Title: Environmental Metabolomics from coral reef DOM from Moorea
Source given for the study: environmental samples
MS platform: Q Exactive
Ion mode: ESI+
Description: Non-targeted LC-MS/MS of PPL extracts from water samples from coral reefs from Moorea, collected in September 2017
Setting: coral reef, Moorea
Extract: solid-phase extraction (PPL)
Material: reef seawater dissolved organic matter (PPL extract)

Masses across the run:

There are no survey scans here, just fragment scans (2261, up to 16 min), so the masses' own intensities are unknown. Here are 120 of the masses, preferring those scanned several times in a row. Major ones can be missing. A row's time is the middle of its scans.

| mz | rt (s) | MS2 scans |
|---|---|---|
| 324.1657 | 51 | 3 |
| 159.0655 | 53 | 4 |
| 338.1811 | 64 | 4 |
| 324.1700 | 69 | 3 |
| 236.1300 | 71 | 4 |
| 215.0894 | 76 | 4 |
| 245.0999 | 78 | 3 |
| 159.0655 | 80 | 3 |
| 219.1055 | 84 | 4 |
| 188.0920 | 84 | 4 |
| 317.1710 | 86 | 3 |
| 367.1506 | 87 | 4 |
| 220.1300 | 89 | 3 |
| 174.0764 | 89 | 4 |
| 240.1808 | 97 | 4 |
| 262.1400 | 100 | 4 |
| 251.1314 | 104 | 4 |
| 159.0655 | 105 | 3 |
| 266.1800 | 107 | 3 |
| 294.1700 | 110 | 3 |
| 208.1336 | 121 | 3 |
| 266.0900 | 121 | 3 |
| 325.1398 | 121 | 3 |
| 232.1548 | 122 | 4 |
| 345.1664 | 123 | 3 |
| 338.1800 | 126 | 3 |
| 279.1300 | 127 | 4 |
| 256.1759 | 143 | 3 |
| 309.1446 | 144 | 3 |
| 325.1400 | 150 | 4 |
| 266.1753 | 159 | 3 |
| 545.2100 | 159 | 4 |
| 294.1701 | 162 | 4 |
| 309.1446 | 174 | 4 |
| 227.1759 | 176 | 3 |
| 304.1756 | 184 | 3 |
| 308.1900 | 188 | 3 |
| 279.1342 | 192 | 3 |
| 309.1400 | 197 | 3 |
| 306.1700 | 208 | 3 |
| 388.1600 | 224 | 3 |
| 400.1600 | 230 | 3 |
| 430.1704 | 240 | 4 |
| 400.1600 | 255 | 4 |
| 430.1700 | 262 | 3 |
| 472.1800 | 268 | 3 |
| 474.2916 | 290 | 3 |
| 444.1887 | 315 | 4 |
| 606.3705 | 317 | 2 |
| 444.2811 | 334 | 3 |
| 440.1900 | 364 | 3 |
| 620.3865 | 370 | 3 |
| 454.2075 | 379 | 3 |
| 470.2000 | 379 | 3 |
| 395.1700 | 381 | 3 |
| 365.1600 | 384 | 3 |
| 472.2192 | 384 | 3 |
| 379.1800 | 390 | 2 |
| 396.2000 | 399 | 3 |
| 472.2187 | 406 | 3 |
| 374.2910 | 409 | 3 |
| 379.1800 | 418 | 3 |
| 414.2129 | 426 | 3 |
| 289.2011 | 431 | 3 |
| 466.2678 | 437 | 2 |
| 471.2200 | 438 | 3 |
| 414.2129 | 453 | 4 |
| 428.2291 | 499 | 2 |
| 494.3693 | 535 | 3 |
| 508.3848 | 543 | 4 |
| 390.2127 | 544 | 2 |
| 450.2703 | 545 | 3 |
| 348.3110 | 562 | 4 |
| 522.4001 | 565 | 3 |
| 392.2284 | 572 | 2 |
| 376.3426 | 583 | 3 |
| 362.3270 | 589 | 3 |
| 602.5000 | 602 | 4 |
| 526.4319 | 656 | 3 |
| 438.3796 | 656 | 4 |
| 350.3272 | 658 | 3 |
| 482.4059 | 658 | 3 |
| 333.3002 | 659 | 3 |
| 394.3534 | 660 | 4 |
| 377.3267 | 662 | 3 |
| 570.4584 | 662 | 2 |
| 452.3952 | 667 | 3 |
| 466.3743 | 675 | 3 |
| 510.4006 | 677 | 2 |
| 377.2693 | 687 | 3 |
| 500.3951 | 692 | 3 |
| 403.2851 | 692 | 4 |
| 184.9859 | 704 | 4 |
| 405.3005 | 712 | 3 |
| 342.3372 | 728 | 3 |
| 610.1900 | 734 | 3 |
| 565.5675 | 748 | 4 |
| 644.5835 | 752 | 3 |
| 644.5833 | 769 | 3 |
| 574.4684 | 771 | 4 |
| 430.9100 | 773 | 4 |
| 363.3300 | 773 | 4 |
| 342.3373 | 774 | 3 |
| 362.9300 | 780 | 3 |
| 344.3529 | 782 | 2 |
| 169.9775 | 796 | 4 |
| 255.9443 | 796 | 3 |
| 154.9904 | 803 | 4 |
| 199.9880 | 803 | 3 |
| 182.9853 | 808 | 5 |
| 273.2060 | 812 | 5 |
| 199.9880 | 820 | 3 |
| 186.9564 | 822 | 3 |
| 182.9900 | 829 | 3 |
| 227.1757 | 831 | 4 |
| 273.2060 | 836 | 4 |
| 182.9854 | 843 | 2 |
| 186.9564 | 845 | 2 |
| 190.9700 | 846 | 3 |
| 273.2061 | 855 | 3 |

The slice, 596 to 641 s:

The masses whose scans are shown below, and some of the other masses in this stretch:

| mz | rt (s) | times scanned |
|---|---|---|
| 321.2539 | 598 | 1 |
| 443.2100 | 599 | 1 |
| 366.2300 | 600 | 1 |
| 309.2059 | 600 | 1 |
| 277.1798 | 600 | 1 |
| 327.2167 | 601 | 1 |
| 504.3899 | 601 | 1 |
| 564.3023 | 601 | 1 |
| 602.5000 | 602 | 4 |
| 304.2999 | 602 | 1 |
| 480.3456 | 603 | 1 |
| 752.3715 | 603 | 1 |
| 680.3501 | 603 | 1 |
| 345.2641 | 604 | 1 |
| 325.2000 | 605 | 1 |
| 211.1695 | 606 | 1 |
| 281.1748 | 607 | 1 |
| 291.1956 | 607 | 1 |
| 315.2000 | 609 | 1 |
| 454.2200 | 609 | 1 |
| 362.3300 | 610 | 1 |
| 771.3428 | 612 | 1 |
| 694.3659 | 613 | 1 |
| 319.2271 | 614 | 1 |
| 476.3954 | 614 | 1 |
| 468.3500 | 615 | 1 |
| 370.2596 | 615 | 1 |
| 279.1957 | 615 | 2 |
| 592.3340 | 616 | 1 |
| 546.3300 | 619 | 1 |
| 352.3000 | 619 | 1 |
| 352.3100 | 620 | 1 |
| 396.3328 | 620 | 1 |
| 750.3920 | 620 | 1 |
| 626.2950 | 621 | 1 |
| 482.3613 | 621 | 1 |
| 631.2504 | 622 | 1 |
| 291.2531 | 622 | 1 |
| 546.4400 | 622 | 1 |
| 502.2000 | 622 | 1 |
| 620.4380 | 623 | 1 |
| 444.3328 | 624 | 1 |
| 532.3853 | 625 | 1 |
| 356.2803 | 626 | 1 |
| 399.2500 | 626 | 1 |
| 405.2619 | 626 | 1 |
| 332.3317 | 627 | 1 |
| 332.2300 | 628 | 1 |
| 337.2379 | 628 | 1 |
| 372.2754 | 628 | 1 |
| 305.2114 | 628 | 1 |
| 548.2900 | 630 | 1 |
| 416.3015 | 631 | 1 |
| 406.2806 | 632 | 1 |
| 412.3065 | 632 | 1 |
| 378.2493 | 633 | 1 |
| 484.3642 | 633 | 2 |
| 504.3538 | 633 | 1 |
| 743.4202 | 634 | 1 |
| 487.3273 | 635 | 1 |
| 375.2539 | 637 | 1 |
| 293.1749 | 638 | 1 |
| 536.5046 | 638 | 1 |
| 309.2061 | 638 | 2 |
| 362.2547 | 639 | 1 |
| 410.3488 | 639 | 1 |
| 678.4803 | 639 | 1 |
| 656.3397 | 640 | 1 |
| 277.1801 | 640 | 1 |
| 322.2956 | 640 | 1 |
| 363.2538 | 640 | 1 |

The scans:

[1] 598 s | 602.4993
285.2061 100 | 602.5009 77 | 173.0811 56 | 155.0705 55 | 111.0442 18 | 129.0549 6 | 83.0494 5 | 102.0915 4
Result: The ion is best explained as C34H68NO7+.
Assigned peaks:
  83.0494 = C5H7O+
  111.0442 = C6H7O2+
  129.0549 = C6H9O3+
  155.0705 = C8H11O3+
  173.0811 = C8H13O4+
  285.2061 = C16H29O4+
  602.5009 = precursor

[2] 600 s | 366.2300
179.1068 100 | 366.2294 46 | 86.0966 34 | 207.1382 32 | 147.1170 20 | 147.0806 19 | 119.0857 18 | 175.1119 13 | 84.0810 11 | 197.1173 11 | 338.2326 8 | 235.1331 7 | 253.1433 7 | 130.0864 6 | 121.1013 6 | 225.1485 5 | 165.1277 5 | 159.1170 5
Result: The ion is C20H32NO5+.
Assigned peaks:
  84.0810 = C5H10N+
  86.0966 = C5H12N+
  119.0857 = C9H11+
  121.1013 = C9H13+
  130.0864 = C6H12NO2+
  147.0806 = C10H11O+
  147.1170 = C11H15+
  159.1170 = C12H15+
  165.1277 = C11H17O+
  175.1119 = C12H15O+
  179.1068 = C11H15O2+
  197.1173 = C11H17O3+
  207.1382 = C13H19O2+
  225.1485 = C13H21O3+
  235.1331 = C14H19O3+
  253.1433 = C14H21O4+
  338.2326 = C19H32NO4+ loss of CO
  366.2294 = precursor

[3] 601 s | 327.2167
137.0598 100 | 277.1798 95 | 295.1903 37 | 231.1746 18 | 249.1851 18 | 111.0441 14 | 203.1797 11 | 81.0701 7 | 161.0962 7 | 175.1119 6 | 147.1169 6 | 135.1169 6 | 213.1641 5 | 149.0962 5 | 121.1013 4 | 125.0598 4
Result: Likely formula C18H30O5 ([M+H]+, ion C18H31O5+).
Assigned peaks:
  81.0701 = C6H9+
  111.0441 = C6H7O2+
  121.1013 = C9H13+
  125.0598 = C7H9O2+
  135.1169 = C10H15+
  137.0598 = C8H9O2+
  147.1169 = C11H15+
  149.0962 = C10H13O+
  161.0962 = C11H13O+
  175.1119 = C12H15O+
  203.1797 = C15H23+
  213.1641 = C16H21+
  231.1746 = C16H23O+
  249.1851 = C16H25O2+ loss of C2H6O3
  277.1798 = C17H25O3+
  295.1903 = C17H27O4+ loss of CH4O
Candidates for C18H30O5 [M+H]+, with the chance of each:
  11-(2-methoxy-3,4-dimethyl-5-oxofuran-2-yl)undecanoic acid, COC1(CCCCCCCCCCC(=O)O)OC(=O)C(C)=C1C: 41%
  COC(=O)CCCCCCCCCCC1(O)OC(=O)C(C)=C1C: 11%
  not listed: 48%

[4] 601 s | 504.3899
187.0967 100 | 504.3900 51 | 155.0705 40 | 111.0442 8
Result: Level 4: C27H54NO7+.
Assigned peaks:
  111.0442 = C6H7O2+
  155.0705 = C8H11O3+
  187.0967 = C9H15O4+
  504.3900 = precursor

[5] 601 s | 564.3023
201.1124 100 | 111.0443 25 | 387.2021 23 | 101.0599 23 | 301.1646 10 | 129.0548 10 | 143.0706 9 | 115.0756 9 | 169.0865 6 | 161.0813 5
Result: Likely formula C26H42O12 ([M+NH4]+, ion C26H46NO12+). Class: Carboxylic acids and derivatives.
Assigned peaks:
  101.0599 = C5H9O2+
  111.0443 = C6H7O2+
  115.0756 = C6H11O2+
  129.0548 = C6H9O3+
  143.0706 = C7H11O3+
  161.0813 = C7H13O4+
  169.0865 = C9H13O3+
  201.1124 = C10H17O4+
  301.1646 = C15H25O6+
  387.2021 = C19H31O8+

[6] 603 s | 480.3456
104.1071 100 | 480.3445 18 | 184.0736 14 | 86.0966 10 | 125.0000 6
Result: The ion is C24H51NO6P+. Class: Glycerophospholipids.
Assigned peaks:
  86.0966 = C5H12N+
  104.1071 = C5H14NO+
  125.0000 = C2H6O4P+
  184.0736 = C5H15NO4P+
  480.3445 = precursor

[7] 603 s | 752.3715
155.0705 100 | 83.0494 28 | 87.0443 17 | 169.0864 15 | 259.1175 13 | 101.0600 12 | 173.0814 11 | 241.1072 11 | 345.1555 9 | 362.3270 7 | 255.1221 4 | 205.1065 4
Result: Likely formula C34H54O17 ([M+NH4]+, ion C34H58NO17+). Class: Carboxylic acids and derivatives.
Assigned peaks:
  83.0494 = C5H7O+
  87.0443 = C4H7O2+
  101.0600 = C5H9O2+
  155.0705 = C8H11O3+
  169.0864 = C9H13O3+
  173.0814 = C8H13O4+
  205.1065 = C9H17O5+
  241.1072 = C12H17O5+
  255.1221 = C13H19O5+
  259.1175 = C12H19O6+
  345.1555 = C16H25O8+
  362.3270 = C20H44NO4+
Candidates for C34H54O17 [M+NH4]+, with the chance of each:
  CCOC(=O)CC(C)OC(=O)CC(C)OC(=O)CC(C)OC(=O)CC(C)OC(=O)CC(C)OC(=O)CC(C)OC(=O)CC(C)OC(=O)CC(C)O (in silico): 10%
  not listed: 90%

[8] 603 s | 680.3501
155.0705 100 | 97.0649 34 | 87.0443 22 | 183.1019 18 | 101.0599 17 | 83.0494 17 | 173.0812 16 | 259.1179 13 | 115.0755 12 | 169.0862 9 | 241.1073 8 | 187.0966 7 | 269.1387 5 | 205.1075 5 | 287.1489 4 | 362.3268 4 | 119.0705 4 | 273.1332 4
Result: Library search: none. Formula candidates: C31H54NO15+, score 0.72. The first would be C31H50O15 as [M+NH4]+. If C31H54NO15+: assigned product ions: 362.3268 C20H44NO4+, 287.1489 C14H23O6+, 273.1332 C13H21O6+, 269.1387 C14H21O5+, 259.1179 C12H19O6+, 241.1073 C12H17O5+, 205.1075 C9H17O5+, 187.0966 C9H15O4+, 183.1019 C10H15O3+, 173.0812 C8H13O4+, 169.0862 C9H13O3+, 155.0705 C8H11O3+, 119.0705 C5H11O3+, 115.0755 C6H11O2+, 101.0599 C5H9O2+, 97.0649 C6H9O+, 87.0443 C4H7O2+, 83.0494 C5H7O+.

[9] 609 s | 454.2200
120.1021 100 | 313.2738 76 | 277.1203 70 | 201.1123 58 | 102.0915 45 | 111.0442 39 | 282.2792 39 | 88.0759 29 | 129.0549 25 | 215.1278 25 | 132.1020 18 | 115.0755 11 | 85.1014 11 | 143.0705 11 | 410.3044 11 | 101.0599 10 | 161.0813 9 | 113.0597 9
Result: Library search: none. No formula scored well. Low-mass fragments fit 161.0813 C7H13O4+, 143.0705 C7H11O3+, 132.1020 C6H14NO2+, 129.0549 C6H9O3+, 120.1021 C5H14NO2+, 115.0755 C6H11O2+, 113.0597 C6H9O2+, 111.0442 C6H7O2+, 102.0915 C5H12NO+, 101.0599 C5H9O2+, 88.0759 C4H10NO+, 85.1014 C6H13+.

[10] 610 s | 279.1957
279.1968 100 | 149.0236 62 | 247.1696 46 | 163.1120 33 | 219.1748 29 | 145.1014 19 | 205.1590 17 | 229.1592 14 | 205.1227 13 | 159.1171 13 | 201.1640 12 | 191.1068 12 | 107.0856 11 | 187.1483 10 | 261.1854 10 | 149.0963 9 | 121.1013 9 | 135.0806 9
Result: The ion is C17H27O3+.
Assigned peaks:
  107.0856 = C8H11+
  121.1013 = C9H13+
  135.0806 = C9H11O+
  145.1014 = C11H13+
  149.0963 = C10H13O+
  159.1171 = C12H15+
  163.1120 = C11H15O+
  187.1483 = C14H19+ loss of C3H8O3
  191.1068 = C12H15O2+ loss of C5H12O
  201.1640 = C15H21+ loss of C2H6O3
  205.1227 = C13H17O2+ loss of C4H10O
  205.1590 = C14H21O+ loss of C3H6O2
  219.1748 = C15H23O+ loss of C2H4O2
  229.1592 = C16H21O+
  247.1696 = C16H23O2+ loss of CH4O
  261.1854 = C17H25O2+ loss of H2O
  279.1968 = precursor

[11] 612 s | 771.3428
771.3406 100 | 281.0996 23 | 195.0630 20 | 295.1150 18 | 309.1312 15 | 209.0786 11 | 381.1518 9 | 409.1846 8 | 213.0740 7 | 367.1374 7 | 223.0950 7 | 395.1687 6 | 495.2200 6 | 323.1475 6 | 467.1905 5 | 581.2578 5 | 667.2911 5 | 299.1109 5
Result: Likely formula C35H56O17 ([M+Na]+, ion C35H56NaO17+).
Assigned peaks:
  195.0630 = C8H12NaO4+
  209.0786 = C9H14NaO4+
  213.0740 = C8H14NaO5+
  223.0950 = C10H16NaO4+
  281.0996 = C12H18NaO6+
  295.1150 = C13H20NaO6+
  299.1109 = C12H20NaO7+
  309.1312 = C14H22NaO6+
  323.1475 = C15H24NaO6+
  367.1374 = C16H24NaO8+
  381.1518 = C17H26NaO8+
  395.1687 = C18H28NaO8+
  495.2200 = C23H36NaO10+
  771.3406 = precursor

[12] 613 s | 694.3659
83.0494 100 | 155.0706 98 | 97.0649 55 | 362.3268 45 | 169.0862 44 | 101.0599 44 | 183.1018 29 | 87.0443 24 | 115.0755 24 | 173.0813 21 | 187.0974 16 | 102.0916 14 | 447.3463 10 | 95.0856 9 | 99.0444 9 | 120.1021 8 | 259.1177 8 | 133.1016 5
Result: The ion is C32H56NO15+. Class: Carboxylic acids and derivatives.
Assigned peaks:
  83.0494 = C5H7O+
  87.0443 = C4H7O2+
  95.0856 = C7H11+
  97.0649 = C6H9O+
  99.0444 = C5H7O2+
  101.0599 = C5H9O2+
  115.0755 = C6H11O2+
  133.1016 = C10H13+
  155.0706 = C8H11O3+
  169.0862 = C9H13O3+
  173.0813 = C8H13O4+
  183.1018 = C10H15O3+
  187.0974 = C9H15O4+
  259.1177 = C12H19O6+
  362.3268 = C20H44NO4+
  447.3463 = C28H47O4+

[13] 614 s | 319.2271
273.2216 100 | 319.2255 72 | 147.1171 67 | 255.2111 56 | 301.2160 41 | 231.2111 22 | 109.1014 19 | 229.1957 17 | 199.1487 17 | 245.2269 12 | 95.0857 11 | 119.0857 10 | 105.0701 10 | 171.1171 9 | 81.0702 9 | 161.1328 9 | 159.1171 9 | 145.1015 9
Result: The ion is C20H31O3+.
Assigned peaks:
  81.0702 = C6H9+
  95.0857 = C7H11+
  105.0701 = C8H9+
  109.1014 = C8H13+
  119.0857 = C9H11+
  145.1015 = C11H13+
  147.1171 = C11H15+
  159.1171 = C12H15+
  161.1328 = C12H17+
  171.1171 = C13H15+
  199.1487 = C15H19+
  229.1957 = C17H25+ loss of C3H6O3
  231.2111 = C17H27+ loss of C3H4O3
  245.2269 = C18H29+ loss of C2H2O3
  255.2111 = C19H27+ loss of CH2O2 + H2O
  273.2216 = C19H29O+ loss of CH2O2
  301.2160 = C20H29O2+ loss of H2O
  319.2255 = precursor

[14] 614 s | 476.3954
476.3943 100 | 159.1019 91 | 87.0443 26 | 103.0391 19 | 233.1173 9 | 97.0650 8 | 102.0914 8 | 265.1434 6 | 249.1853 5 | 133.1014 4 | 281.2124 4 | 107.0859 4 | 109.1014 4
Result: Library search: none. Formula candidates: C26H54NO6+, score 0.72. If C26H54NO6+: assigned product ions: 249.1853 C16H25O2+, 159.1019 C8H15O3+, 133.1014 C10H13+, 109.1014 C8H13+, 107.0859 C8H11+, 103.0391 C4H7O3+, 97.0650 C6H9O+, 87.0443 C4H7O2+.

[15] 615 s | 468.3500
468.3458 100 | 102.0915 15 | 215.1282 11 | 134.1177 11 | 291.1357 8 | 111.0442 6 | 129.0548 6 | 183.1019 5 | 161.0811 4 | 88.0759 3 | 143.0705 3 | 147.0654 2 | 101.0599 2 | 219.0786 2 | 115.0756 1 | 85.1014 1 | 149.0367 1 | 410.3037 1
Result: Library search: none. No formula scored well. Low-mass fragments fit 143.0705 C7H11O3+, 134.1177 C6H16NO2+, 129.0548 C6H9O3+, 115.0756 C6H11O2+, 111.0442 C6H7O2+, 102.0915 C5H12NO+, 101.0599 C5H9O2+, 88.0759 C4H10NO+, 85.1014 C6H13+.

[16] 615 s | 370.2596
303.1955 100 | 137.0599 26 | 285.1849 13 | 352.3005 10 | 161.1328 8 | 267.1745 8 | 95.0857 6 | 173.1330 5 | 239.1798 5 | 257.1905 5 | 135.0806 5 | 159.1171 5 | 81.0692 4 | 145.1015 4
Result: Likely formula C20H32O5 ([M+NH4]+, ion C20H36NO5+).
Assigned peaks:
  81.0692 = C6H9+
  95.0857 = C7H11+
  135.0806 = C9H11O+
  137.0599 = C8H9O2+
  145.1015 = C11H13+
  159.1171 = C12H15+
  161.1328 = C12H17+
  173.1330 = C13H17+
  239.1798 = C18H23+
  257.1905 = C18H25O+
  267.1745 = C19H23O+
  285.1849 = C19H25O2+
  303.1955 = C19H27O3+

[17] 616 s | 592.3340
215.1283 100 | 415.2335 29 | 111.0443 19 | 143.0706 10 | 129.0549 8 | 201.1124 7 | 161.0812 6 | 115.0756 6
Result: Likely formula C28H46O12 ([M+NH4]+, ion C28H50NO12+).
Assigned peaks:
  111.0443 = C6H7O2+
  115.0756 = C6H11O2+
  129.0549 = C6H9O3+
  143.0706 = C7H11O3+
  161.0812 = C7H13O4+
  201.1124 = C10H17O4+
  215.1283 = C11H19O4+
  415.2335 = C21H35O8+

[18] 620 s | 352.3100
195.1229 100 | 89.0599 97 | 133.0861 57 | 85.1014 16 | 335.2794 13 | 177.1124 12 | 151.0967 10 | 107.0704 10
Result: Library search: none. No formula scored well. Low-mass fragments fit 133.0861 C6H13O3+, 107.0704 C4H11O3+, 89.0599 C4H9O2+, 85.1014 C6H13+.

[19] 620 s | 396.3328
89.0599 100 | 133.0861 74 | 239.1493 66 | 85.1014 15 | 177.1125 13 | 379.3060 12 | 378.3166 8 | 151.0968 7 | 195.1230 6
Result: Likely formula C20H42O6 ([M+NH4]+, ion C20H46NO6+). Class: Organooxygen compounds.
Assigned peaks:
  85.1014 = C6H13+
  89.0599 = C4H9O2+
  133.0861 = C6H13O3+
  151.0968 = C6H15O4+
  177.1125 = C8H17O4+
  195.1230 = C8H19O5+
  239.1493 = C10H23O6+
  379.3060 = C20H43O6+ loss of NH3
Candidates for C20H42O6 [M+NH4]+, with the chance of each:
  2-[2-[2-[2-(2-decoxyethoxy)ethoxy]ethoxy]ethoxy]ethanol, CCCCCCCCCCOCCOCCOCCOCCOCCO: 52%
  CCCCC(C)CCCCOCCOCCOCCOCCOCCO: 6%
  CCCCCCC(C)CCOCCOCCOCCOCCOCCO: 5%
  CC(C)CCCCCCCOCCOCCOCCOCCOCCO: 4%
  CCCCCC(C)CCCOCCOCCOCCOCCOCCO: 4%
  not listed: 29%

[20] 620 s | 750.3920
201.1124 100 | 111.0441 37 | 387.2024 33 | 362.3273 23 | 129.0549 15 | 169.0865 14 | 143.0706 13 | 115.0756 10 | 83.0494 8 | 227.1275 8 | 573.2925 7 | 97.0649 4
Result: The ion is C35H60NO16+. Class: Carboxylic acids and derivatives.
Assigned peaks:
  83.0494 = C5H7O+
  97.0649 = C6H9O+
  111.0441 = C6H7O2+
  115.0756 = C6H11O2+
  129.0549 = C6H9O3+
  143.0706 = C7H11O3+
  169.0865 = C9H13O3+
  201.1124 = C10H17O4+
  227.1275 = C12H19O4+
  362.3273 = C20H44NO4+
  387.2024 = C19H31O8+
  573.2925 = C28H45O12+

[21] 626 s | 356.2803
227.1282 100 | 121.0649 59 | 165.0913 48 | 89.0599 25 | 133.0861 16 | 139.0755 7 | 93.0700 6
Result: The ion is C20H38NO4+. Class: Benzene and substituted derivatives.
Assigned peaks:
  93.0700 = C7H9+
  121.0649 = C8H9O+
  139.0755 = C8H11O2+
  165.0913 = C10H13O2+
  227.1282 = C12H19O4+

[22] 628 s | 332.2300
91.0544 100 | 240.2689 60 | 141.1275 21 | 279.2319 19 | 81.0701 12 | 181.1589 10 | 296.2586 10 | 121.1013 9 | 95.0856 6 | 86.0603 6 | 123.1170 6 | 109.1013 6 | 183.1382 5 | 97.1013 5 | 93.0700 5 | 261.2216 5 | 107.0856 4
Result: Tentative composition C21H31O3+. The selected precursor is its M+1 isotope peak.

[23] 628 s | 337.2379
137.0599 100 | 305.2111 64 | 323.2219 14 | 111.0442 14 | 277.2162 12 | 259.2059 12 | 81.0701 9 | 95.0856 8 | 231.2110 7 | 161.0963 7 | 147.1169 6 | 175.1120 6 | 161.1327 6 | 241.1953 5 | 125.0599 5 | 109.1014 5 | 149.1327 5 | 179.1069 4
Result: The ion is C20H33O4+.
Assigned peaks:
  81.0701 = C6H9+
  95.0856 = C7H11+
  109.1014 = C8H13+
  111.0442 = C6H7O2+
  125.0599 = C7H9O2+
  137.0599 = C8H9O2+
  147.1169 = C11H15+
  149.1327 = C11H17+
  161.0963 = C11H13O+
  161.1327 = C12H17+
  175.1120 = C12H15O+
  179.1069 = C11H15O2+
  231.2110 = C17H27+
  241.1953 = C18H25+
  259.2059 = C18H27O+ loss of C2H6O3
  277.2162 = C18H29O2+ loss of C2H4O2
  305.2111 = C19H29O3+ loss of CH4O
  323.2219 = C19H31O4+ loss of CH2

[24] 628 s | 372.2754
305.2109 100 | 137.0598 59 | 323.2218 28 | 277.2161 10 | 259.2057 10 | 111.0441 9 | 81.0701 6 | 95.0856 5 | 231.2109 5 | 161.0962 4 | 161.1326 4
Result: Likely formula C20H34O5 ([M+NH4]+, ion C20H38NO5+).
Assigned peaks:
  81.0701 = C6H9+
  95.0856 = C7H11+
  111.0441 = C6H7O2+
  137.0598 = C8H9O2+
  161.0962 = C11H13O+
  161.1326 = C12H17+
  231.2109 = C17H27+
  259.2057 = C18H27O+
  277.2161 = C18H29O2+
  305.2109 = C19H29O3+
  323.2218 = C19H31O4+
Candidates for C20H34O5 [M+NH4]+, with the chance of each:
  COC(=O)CCCCCCCCCCCCC1(O)OC(=O)C(C)=C1C: 8%
  COC1(CCCCCCCCCCCCC(=O)O)OC(=O)C(C)=C1C (in silico): 7%
  not listed: 85%

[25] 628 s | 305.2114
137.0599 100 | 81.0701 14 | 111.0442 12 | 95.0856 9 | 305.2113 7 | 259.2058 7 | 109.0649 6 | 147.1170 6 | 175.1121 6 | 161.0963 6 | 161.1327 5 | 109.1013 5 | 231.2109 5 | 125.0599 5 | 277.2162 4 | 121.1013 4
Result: The ion is C19H29O3+.
Assigned peaks:
  81.0701 = C6H9+
  95.0856 = C7H11+
  109.0649 = C7H9O+
  109.1013 = C8H13+
  111.0442 = C6H7O2+
  121.1013 = C9H13+
  125.0599 = C7H9O2+
  137.0599 = C8H9O2+
  147.1170 = C11H15+
  161.0963 = C11H13O+
  161.1327 = C12H17+
  175.1121 = C12H15O+
  231.2109 = C17H27+ loss of C2H2O3
  259.2058 = C18H27O+ loss of CH2O2
  277.2162 = C18H29O2+ loss of CO
  305.2113 = precursor

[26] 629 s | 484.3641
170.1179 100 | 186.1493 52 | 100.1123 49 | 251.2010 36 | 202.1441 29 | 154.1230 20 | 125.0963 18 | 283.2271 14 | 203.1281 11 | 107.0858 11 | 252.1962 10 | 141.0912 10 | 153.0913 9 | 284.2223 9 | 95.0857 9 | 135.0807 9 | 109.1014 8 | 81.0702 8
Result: Likely formula C27H49NO6 ([M+H]+, ion C27H50NO6+).
Assigned peaks:
  81.0702 = C6H9+
  95.0857 = C7H11+
  100.1123 = C6H14N+
  107.0858 = C8H11+
  109.1014 = C8H13+
  125.0963 = C8H13O+
  135.0807 = C9H11O+
  141.0912 = C8H13O2+
  153.0913 = C9H13O2+
  154.1230 = C9H16NO+
  170.1179 = C9H16NO2+
  186.1493 = C10H20NO2+
  202.1441 = C10H20NO3+
  203.1281 = C10H19O4+
  251.2010 = C16H27O2+
  252.1962 = C15H26NO2+
  283.2271 = C17H31O3+
  284.2223 = C16H30NO3+

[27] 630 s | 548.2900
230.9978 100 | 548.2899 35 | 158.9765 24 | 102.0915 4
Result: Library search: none. Formula candidates: C26H48NO7P2+, score 0.19.

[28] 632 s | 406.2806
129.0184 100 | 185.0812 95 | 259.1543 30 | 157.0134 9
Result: Likely formula C20H36O7 ([M+NH4]+, ion C20H40NO7+). Class: Carboxylic acids and derivatives.
Assigned peaks:
  129.0184 = C5H5O4+
  157.0134 = C6H5O5+
  185.0812 = C9H13O4+
  259.1543 = C13H23O5+
Candidates for C20H36O7 [M+NH4]+, with the chance of each:
  CCCCCCOC(=O)C(O)(CC(=O)OCCCC)CC(=O)OCCCC: 28%
  CCCCCCOC(=O)CC(O)(CC(=O)OCCCC)C(=O)OCCCC (in silico): 15%
  tributyl 2-ethoxypropane-1,2,3-tricarboxylate, CCCCOC(=O)CC(CC(=O)OCCCC)(OCC)C(=O)OCCCC: 4%
  not listed: 53%

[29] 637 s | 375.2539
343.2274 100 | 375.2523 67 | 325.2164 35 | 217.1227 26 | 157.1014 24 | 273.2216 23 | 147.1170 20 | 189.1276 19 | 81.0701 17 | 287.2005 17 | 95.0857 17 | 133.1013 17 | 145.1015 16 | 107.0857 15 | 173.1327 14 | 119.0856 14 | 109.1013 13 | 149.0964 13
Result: The ion is C23H35O4+.
Assigned peaks:
  81.0701 = C6H9+
  95.0857 = C7H11+
  107.0857 = C8H11+
  109.1013 = C8H13+
  119.0856 = C9H11+
  133.1013 = C10H13+
  145.1015 = C11H13+
  147.1170 = C11H15+
  149.0964 = C10H13O+
  157.1014 = C12H13+
  173.1327 = C13H17+
  189.1276 = C13H17O+
  217.1227 = C14H17O2+
  273.2216 = C19H29O+
  287.2005 = C19H27O2+ loss of C4H8O2
  325.2164 = C22H29O2+
  343.2274 = C22H31O3+ loss of CH4O
  375.2523 = precursor

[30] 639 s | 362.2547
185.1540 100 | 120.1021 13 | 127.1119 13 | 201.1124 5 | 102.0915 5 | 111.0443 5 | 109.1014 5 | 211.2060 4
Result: Likely formula C18H32O6 ([M+NH4]+, ion C18H36NO6+). Class: Fatty Acyls.
Assigned peaks:
  109.1014 = C8H13+
  111.0443 = C6H7O2+
  127.1119 = C8H15O+
  185.1540 = C11H21O2+
  201.1124 = C10H17O4+
  211.2060 = C14H27O+
Candidates for C18H32O6 [M+NH4]+, with the chance of each:
  CCCCCCCC(=O)OCC(C)OC(=O)CCCCCC(=O)O (in silico): 12%
  not listed: 88%

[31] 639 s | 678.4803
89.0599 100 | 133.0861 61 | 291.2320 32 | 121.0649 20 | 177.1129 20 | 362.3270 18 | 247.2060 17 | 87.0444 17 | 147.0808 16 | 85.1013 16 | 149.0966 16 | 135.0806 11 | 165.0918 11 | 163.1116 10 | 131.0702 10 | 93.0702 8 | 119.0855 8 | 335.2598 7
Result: The ion is C35H68NO11+.
Assigned peaks:
  85.1013 = C6H13+
  87.0444 = C4H7O2+
  89.0599 = C4H9O2+
  93.0702 = C7H9+
  119.0855 = C9H11+
  121.0649 = C8H9O+
  131.0702 = C6H11O3+
  133.0861 = C6H13O3+
  135.0806 = C9H11O+
  147.0808 = C10H11O+
  149.0966 = C10H13O+
  163.1116 = C11H15O+
  165.0918 = C10H13O2+
  177.1129 = C8H17O4+
  247.2060 = C17H27O+
  291.2320 = C19H31O2+
  335.2598 = C21H35O3+
  362.3270 = C20H44NO4+

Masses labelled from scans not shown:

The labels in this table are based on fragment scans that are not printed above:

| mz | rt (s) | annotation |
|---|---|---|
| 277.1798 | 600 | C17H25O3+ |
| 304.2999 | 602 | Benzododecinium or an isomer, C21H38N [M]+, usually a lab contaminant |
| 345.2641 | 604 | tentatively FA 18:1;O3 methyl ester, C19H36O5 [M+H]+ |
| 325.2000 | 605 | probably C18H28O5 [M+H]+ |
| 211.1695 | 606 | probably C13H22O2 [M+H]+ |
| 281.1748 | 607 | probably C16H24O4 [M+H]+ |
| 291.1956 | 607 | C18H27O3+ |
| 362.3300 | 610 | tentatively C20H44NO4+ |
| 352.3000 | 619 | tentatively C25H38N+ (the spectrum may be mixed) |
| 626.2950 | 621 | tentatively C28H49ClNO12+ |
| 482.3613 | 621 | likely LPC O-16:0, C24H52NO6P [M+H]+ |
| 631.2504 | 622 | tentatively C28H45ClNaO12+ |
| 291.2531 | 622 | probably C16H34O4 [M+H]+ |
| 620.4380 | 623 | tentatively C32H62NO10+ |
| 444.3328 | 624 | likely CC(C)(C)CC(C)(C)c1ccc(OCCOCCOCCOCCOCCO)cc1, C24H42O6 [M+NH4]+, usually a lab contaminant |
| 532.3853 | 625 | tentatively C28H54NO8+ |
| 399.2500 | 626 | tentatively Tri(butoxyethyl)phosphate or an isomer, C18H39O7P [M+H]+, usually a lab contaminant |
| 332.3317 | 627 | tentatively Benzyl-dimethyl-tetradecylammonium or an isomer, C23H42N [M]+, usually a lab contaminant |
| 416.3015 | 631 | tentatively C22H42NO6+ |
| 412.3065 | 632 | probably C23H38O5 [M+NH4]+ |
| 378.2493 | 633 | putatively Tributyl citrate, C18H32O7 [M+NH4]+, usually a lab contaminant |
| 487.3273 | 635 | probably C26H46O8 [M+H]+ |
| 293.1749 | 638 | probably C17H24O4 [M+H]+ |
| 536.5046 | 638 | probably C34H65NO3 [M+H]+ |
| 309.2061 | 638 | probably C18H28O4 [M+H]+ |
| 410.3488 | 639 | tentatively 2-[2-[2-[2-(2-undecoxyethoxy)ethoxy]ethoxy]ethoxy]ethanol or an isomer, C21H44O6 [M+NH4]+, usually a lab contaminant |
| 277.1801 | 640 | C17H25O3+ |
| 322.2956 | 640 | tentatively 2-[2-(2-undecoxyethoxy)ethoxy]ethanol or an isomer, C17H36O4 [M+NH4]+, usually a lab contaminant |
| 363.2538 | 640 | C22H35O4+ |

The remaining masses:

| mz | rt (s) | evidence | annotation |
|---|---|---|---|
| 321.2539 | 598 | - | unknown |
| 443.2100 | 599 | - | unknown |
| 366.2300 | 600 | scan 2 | C20H32NO5+ |
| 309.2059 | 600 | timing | probably [M+H-H2O]+ of the molecule that gives 327.2167 (C18H30O5) |
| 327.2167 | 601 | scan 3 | probably C18H30O5 [M+H]+ |
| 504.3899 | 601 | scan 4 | C27H54NO7+ |
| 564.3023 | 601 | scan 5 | probably C26H42O12 [M+NH4]+ |
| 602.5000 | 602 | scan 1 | C34H68NO7+ |
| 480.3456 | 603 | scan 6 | C24H51NO6P+ |
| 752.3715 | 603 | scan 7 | probably C34H54O17 [M+NH4]+ |
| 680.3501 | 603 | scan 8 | unknown |
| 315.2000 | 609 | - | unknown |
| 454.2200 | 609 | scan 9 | unknown |
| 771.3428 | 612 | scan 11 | probably C35H56O17 [M+Na]+ |
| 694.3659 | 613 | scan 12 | C32H56NO15+ |
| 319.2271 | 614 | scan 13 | C20H31O3+ |
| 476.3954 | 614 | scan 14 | unknown |
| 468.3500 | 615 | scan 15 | unknown |
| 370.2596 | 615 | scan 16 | probably C20H32O5 [M+NH4]+ |
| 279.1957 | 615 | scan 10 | C17H27O3+ |
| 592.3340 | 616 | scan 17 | probably C28H46O12 [M+NH4]+ |
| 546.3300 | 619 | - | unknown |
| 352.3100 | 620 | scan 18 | unknown |
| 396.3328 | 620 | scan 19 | probably C20H42O6 [M+NH4]+ |
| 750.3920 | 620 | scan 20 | C35H60NO16+ |
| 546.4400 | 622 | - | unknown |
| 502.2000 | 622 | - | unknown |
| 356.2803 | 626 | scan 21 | C20H38NO4+ |
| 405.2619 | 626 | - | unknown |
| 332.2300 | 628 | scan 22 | perhaps an isotope peak of C21H31O3+ |
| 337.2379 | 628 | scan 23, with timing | probably [M+H-H2O]+ of the molecule that gives 372.2754 (C20H34O5) |
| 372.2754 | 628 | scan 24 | probably C20H34O5 [M+NH4]+ |
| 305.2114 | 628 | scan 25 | C19H29O3+ |
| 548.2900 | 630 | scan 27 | unknown |
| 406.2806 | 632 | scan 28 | probably C20H36O7 [M+NH4]+ |
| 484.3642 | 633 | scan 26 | probably C27H49NO6 [M+H]+ |
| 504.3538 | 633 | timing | probably [M+NH4]+ of the molecule that gives 487.3273 (C26H46O8) |
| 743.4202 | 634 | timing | probably [2M+Na]+ of the molecule that gives 378.2493 (putatively Tributyl citrate), usually a lab contaminant |
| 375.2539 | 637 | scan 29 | C23H35O4+ |
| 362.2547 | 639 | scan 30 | probably C18H32O6 [M+NH4]+ |
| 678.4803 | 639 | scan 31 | C35H68NO11+ |
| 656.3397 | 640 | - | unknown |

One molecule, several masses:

- At 601 s, 2 masses probably come from one molecule, C18H30O5: 327.2167 [M+H]+ and 309.2059 [M+H-H2O]+.
- At 628 s, 2 masses probably come from one molecule, C20H34O5: 372.2754 [M+NH4]+ and 337.2379 [M+H-H2O]+.
- At 633 s, 2 masses probably come from one molecule, putatively Tributyl citrate (C18H32O7), usually a lab contaminant: 378.2493 [M+NH4]+ and 743.4202 [2M+Na]+.
- At 635 s, 2 masses probably come from one molecule, C26H46O8: 487.3273 [M+H]+ and 504.3538 [M+NH4]+.